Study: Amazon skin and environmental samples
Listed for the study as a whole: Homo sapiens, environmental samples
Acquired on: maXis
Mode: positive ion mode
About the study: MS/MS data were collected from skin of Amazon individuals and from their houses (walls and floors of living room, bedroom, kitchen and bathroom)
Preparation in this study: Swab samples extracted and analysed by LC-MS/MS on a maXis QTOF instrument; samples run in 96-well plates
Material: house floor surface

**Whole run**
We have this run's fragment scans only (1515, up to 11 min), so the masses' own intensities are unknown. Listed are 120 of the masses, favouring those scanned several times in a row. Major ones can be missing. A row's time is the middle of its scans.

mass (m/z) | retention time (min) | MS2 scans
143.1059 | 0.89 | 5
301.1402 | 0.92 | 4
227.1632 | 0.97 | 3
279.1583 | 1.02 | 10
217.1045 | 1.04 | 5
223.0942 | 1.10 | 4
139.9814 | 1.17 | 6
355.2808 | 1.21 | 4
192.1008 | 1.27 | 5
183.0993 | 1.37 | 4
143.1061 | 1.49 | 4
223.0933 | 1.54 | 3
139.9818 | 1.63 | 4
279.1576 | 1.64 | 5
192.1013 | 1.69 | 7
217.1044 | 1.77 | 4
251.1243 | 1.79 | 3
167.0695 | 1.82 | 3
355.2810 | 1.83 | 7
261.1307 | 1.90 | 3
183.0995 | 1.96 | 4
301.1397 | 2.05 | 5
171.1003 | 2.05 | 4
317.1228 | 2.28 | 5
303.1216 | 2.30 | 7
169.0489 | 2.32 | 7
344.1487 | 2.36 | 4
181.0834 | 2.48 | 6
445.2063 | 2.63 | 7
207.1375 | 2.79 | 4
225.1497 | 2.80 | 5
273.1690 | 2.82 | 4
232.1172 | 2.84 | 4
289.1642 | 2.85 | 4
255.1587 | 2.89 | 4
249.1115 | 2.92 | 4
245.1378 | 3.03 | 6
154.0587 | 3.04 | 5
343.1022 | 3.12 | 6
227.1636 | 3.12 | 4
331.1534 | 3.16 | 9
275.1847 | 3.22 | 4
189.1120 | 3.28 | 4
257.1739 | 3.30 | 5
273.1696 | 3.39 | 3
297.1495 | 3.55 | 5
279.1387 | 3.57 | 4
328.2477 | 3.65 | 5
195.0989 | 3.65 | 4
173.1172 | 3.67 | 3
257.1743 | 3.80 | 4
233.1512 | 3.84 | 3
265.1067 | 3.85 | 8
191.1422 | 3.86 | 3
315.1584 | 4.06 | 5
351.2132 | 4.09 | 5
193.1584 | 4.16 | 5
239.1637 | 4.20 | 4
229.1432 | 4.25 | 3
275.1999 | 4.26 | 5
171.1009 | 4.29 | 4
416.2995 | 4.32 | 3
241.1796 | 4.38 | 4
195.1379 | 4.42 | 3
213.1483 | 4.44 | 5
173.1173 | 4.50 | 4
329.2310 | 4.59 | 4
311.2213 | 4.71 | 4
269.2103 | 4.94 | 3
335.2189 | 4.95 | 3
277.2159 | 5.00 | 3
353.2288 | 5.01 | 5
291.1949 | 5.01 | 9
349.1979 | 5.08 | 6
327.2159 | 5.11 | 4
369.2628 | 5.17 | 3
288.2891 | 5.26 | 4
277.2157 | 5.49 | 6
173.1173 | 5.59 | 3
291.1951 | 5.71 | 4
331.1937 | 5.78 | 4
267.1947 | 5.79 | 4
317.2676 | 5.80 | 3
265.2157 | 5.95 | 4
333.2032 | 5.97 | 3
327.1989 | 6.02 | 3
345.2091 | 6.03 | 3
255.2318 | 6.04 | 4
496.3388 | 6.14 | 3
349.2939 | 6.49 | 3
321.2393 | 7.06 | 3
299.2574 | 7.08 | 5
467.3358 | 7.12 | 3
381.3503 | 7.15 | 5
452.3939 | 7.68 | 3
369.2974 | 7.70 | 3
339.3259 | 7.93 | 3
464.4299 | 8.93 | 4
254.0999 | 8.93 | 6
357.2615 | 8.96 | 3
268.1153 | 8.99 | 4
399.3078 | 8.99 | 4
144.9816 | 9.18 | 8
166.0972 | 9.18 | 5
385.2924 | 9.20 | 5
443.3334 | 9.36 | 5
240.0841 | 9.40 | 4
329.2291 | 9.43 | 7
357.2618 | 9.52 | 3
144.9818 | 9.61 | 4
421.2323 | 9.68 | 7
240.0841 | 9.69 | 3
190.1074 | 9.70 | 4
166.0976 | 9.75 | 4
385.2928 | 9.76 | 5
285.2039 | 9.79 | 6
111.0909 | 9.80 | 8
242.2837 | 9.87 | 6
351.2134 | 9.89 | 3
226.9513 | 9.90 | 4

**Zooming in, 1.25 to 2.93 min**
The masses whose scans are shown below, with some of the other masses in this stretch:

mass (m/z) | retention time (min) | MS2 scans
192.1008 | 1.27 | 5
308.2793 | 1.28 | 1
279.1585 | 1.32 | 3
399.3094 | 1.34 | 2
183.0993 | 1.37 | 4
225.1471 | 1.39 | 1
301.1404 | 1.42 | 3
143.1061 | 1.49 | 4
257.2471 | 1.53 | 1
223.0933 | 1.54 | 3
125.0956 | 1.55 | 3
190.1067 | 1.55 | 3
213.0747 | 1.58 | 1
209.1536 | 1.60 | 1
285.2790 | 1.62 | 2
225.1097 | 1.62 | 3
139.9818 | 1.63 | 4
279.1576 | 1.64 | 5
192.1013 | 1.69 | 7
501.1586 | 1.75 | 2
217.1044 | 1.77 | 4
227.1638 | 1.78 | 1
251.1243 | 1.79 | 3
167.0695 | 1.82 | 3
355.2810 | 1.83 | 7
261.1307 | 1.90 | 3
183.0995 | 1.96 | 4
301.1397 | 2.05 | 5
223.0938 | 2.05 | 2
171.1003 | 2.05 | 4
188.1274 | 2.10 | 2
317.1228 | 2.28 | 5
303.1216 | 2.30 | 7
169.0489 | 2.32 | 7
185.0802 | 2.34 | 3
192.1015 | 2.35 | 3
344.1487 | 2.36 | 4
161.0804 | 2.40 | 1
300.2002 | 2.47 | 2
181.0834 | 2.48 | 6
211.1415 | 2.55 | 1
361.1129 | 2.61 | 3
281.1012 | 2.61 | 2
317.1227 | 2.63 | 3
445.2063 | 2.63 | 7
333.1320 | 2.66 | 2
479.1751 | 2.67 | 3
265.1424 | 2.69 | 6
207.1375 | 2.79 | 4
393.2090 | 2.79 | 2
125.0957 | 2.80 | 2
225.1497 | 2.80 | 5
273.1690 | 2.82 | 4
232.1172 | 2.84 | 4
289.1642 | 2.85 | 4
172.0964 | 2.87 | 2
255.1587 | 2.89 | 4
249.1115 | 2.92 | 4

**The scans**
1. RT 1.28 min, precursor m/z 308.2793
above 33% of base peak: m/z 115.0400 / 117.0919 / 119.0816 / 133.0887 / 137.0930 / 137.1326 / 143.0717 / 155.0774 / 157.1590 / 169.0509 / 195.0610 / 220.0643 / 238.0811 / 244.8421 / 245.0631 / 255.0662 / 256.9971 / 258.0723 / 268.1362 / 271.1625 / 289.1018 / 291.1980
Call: No annotation.

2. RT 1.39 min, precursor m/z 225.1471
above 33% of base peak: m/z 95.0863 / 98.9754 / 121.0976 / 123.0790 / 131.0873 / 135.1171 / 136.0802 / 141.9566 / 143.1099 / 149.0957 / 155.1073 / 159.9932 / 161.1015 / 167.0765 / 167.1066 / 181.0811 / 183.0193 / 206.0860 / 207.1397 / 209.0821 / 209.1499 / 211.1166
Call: Tentative composition C13H21O3+. This spectrum alone may not be enough to confirm it. Much of the strong signal is not assigned to this ion.

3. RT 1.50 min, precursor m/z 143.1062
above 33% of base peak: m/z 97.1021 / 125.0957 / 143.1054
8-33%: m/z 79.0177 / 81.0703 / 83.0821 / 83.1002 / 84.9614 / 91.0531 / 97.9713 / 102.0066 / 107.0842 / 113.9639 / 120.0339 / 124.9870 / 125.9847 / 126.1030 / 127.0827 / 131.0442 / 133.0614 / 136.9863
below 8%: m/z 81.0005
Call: Ion formula C8H15O2+; adduct and structure open.

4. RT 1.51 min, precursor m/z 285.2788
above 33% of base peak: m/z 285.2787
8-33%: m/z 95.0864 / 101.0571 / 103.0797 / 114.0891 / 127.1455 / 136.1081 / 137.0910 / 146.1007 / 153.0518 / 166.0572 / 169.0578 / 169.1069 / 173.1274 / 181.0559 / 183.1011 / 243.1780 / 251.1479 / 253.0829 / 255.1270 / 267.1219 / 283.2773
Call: Tentative composition C18H37O2+. A better scan would help confirm this. Much of the strong signal is not assigned to this ion.

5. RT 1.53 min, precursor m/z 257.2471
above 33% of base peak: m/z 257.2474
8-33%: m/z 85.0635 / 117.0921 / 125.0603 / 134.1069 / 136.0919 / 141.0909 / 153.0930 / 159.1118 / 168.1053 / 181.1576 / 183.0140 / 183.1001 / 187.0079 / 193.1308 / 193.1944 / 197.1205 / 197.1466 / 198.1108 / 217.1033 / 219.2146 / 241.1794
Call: Tentative composition C16H33O2+. A better scan would help confirm this. Much of the strong signal is not assigned to this ion.

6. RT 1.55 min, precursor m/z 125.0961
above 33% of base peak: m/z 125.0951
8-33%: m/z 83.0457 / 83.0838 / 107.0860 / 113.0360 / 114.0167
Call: Ion C8H13O+, likely [M+H]+ of C8H12O; structure open.

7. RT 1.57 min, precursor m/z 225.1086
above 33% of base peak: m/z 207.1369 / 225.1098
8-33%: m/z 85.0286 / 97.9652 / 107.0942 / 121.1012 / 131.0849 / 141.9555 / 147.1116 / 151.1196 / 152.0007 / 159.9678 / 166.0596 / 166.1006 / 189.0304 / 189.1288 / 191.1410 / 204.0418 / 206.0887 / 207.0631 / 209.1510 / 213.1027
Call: Tentative composition C10H18NaO4+. A better scan would help confirm this. Much of the strong signal is not assigned to this ion.

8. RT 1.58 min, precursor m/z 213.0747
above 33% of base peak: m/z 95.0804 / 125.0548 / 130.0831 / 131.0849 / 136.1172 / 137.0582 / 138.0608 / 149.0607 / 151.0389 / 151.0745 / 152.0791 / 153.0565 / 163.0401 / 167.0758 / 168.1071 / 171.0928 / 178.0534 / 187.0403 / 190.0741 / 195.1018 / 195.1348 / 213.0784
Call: Tentative composition C10H13O5+. A better scan would help confirm this. Much of the strong signal is not assigned to this ion.

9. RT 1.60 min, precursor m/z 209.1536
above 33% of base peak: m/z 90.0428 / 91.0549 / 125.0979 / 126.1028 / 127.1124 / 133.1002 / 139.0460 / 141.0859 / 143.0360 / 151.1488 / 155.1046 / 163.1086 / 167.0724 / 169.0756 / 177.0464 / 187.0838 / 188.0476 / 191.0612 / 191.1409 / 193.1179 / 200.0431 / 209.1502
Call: Peaks explained: 151.1488 C11H19+, 133.1002 C10H13+, 127.1124 C8H15O+, 91.0549 C7H7+. Tentative composition C13H21O2+. Much of the strong signal is not assigned to this ion.

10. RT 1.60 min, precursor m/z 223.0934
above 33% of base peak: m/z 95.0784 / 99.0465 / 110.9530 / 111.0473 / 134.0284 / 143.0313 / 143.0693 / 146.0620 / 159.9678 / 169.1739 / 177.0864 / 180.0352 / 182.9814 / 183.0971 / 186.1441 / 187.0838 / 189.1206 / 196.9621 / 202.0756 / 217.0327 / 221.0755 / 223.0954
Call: Tentative composition C10H16NaO4+. A better scan would help confirm this. Much of the strong signal is not assigned to this ion.

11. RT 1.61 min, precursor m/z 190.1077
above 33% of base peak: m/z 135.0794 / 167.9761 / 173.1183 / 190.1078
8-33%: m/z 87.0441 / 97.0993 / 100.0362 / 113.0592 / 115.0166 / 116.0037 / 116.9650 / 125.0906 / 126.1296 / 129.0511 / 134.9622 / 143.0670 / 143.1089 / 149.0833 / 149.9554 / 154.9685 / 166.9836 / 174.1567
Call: Peaks explained: 113.0592 C6H9O2+, 87.0441 C4H7O2+. Tentative composition C8H16NO4+. Much of the strong signal is not assigned to this ion.

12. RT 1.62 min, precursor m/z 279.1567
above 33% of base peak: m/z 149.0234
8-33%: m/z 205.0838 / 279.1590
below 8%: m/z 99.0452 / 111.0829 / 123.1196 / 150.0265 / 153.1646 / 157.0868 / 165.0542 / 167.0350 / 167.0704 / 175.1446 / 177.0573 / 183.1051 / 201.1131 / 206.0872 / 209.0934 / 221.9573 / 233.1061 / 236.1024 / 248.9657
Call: Tentative composition C14H24NaO4+.

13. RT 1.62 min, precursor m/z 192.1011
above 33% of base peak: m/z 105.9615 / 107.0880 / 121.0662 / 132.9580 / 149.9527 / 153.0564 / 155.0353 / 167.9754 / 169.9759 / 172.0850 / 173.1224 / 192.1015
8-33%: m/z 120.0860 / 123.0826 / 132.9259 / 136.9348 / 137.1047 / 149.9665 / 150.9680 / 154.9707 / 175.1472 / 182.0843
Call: Tentative composition C11H14NO2+. A better scan would help confirm this. Much of the strong signal is not assigned to this ion.

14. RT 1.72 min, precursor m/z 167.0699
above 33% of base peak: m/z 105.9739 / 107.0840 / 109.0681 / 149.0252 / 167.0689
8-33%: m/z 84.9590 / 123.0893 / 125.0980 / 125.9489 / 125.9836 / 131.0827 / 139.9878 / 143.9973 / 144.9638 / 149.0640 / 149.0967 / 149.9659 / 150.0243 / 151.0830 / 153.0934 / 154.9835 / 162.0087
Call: Tentative composition C9H11O3+. A better scan would help confirm this. Much of the strong signal is not assigned to this ion.

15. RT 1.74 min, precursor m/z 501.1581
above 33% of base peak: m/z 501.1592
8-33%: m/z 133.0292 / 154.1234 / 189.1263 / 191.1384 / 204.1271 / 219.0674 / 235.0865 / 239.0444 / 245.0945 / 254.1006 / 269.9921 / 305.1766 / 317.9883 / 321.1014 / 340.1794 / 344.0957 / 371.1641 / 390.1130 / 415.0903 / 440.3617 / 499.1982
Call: Tentative composition C20H30NaO13+. Another ion of the same compound would help confirm this.

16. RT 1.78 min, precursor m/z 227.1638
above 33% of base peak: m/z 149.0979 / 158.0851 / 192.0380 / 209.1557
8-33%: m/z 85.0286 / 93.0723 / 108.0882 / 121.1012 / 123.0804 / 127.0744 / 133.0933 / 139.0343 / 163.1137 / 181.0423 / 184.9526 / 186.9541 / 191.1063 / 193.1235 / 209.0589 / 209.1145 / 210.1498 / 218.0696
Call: Assigned ions: 127.0744 C7H11O2+, 123.0804 C8H11O+, 85.0286 C4H5O2+. Tentative composition C13H23O3+. Much of the strong signal is not assigned to this ion.

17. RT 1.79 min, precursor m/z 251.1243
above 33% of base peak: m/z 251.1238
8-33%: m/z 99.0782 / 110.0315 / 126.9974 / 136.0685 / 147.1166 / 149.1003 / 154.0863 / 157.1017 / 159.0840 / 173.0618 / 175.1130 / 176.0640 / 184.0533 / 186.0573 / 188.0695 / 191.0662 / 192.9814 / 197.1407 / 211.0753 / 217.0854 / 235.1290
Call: Tentative composition C12H20NaO4+. A better scan would help confirm this. Much of the strong signal is not assigned to this ion.

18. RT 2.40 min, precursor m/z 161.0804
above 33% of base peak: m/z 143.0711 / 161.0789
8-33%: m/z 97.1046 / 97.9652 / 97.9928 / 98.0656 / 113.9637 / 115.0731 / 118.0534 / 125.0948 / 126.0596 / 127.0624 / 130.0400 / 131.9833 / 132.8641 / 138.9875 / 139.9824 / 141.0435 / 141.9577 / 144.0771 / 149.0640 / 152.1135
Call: Formula candidates: C7H13O4+ 0.44. Fragments with one fitting formula: 143.0711 C7H11O3+.

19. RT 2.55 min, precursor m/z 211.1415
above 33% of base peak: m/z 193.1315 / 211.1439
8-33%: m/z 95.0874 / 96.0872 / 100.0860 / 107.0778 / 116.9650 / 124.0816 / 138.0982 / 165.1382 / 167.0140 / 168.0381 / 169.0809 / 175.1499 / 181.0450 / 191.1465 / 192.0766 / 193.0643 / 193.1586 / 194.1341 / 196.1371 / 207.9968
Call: Precursor loses H2O to 193.1315.

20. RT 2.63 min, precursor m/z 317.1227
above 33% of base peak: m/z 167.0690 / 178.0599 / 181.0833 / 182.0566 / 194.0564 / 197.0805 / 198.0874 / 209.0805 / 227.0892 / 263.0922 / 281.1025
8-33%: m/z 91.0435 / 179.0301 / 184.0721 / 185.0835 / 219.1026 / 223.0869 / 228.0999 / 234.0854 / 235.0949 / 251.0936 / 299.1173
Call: Ion formula C14H21O8+; adduct and structure open. Possibly formed in the source. Confidence 1.00.

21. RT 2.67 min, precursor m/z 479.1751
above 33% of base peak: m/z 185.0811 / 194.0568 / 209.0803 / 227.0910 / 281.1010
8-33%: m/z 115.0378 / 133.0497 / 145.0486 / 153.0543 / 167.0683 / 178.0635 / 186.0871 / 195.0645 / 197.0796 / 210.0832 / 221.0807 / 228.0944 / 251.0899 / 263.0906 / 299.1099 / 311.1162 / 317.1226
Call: Assigned ions: 227.0910 C11H15O5+, 209.0803 C11H13O4+, 185.0811 C9H13O4+. Formula C20H30O13, ion [M+H]+. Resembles Kelampayoside A (COc1cc(OC2OC(COC3OCC(O)(CO)C3O)C(O)C(O)C2O)cc(OC)c1OC) but not peak for peak; possibly an isomer. The spectrum does not separate it from 2-[(3,4,5-trihydroxyoxan-2-yl)oxymethyl]-6-(3,4,5-trimethoxyphenoxy)oxane-3,4,5-triol (COc1cc(OC2OC(COC3OCC(O)C(O)C3O)C(O)C(O)C2O)cc(OC)c1OC). Belongs to Organic oxygen compounds / Organooxygen compounds.

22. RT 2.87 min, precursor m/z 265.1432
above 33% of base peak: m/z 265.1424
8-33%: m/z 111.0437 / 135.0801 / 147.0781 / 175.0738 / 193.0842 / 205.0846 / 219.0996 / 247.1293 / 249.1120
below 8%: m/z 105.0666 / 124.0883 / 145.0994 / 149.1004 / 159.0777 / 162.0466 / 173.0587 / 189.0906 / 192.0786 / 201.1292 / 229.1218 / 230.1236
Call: Ion formula C15H21O4+; adduct and structure open. A better scan would help confirm this.

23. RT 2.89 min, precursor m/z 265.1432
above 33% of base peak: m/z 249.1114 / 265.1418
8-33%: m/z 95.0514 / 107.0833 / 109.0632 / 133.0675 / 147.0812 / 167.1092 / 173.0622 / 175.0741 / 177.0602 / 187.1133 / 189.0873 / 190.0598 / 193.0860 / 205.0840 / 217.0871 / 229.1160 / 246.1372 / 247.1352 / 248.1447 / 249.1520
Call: Ion formula C15H21O4+; adduct and structure open. A better scan would help confirm this.

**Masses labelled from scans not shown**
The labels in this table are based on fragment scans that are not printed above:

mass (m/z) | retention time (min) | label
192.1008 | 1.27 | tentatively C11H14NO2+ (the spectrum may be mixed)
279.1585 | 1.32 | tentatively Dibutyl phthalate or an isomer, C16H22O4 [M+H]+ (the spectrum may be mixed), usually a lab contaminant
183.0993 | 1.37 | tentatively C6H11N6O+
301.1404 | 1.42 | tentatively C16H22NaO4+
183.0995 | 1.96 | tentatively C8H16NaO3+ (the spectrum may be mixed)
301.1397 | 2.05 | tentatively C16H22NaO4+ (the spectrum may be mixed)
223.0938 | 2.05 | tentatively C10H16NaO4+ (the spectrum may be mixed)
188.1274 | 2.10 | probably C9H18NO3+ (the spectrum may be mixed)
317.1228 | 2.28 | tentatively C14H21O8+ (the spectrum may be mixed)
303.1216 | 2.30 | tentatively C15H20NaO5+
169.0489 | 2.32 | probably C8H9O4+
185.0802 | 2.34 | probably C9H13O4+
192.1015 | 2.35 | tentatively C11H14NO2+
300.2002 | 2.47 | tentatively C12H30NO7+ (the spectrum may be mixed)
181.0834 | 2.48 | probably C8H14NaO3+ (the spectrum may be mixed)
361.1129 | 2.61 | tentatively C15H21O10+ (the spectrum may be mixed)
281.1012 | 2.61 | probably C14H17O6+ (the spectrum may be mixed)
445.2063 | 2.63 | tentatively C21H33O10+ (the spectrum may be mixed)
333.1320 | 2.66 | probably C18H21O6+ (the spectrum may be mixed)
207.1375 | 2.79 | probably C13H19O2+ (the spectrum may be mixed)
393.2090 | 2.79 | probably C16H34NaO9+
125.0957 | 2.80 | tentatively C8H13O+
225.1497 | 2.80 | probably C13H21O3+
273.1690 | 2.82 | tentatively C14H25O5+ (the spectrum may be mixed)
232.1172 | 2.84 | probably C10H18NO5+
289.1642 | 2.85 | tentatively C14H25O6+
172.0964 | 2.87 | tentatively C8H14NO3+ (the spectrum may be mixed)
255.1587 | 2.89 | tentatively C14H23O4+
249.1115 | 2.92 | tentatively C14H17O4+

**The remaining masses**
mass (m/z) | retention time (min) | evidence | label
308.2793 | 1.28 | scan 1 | unassigned
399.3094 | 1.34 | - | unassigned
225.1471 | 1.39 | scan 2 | tentatively C13H21O3+ (the spectrum may be mixed)
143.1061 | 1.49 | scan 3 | probably C8H15O2+
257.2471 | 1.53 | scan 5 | tentatively C16H33O2+ (the spectrum may be mixed)
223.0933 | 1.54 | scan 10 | tentatively C10H16NaO4+ (the spectrum may be mixed)
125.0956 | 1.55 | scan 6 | probably C8H12O [M+H]+
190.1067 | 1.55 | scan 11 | tentatively C8H16NO4+ (the spectrum may be mixed)
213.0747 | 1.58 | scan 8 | tentatively C10H13O5+ (the spectrum may be mixed)
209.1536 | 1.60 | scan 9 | tentatively C13H21O2+ (the spectrum may be mixed)
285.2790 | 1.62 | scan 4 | tentatively C18H37O2+ (the spectrum may be mixed)
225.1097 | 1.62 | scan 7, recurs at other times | tentatively C10H18NaO4+ (the spectrum may be mixed) (perhaps background, or a peak's tail)
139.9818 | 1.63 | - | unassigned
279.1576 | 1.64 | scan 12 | tentatively C14H24NaO4+
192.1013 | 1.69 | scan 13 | tentatively C11H14NO2+ (the spectrum may be mixed)
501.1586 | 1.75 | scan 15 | tentatively C20H30NaO13+
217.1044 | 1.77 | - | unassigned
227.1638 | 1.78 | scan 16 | tentatively C13H23O3+ (the spectrum may be mixed)
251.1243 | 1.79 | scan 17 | tentatively C12H20NaO4+ (the spectrum may be mixed)
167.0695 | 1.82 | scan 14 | tentatively C9H11O3+ (the spectrum may be mixed)
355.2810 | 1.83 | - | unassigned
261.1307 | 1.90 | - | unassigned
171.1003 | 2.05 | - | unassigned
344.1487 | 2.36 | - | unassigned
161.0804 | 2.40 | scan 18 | unassigned
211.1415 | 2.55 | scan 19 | unassigned
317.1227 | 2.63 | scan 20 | C14H21O8+
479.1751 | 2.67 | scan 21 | tentatively Kelampayoside A or an isomer, C20H30O13 [M+H]+
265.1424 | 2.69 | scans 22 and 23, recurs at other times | probably C15H21O4+ (perhaps background, or a peak's tail)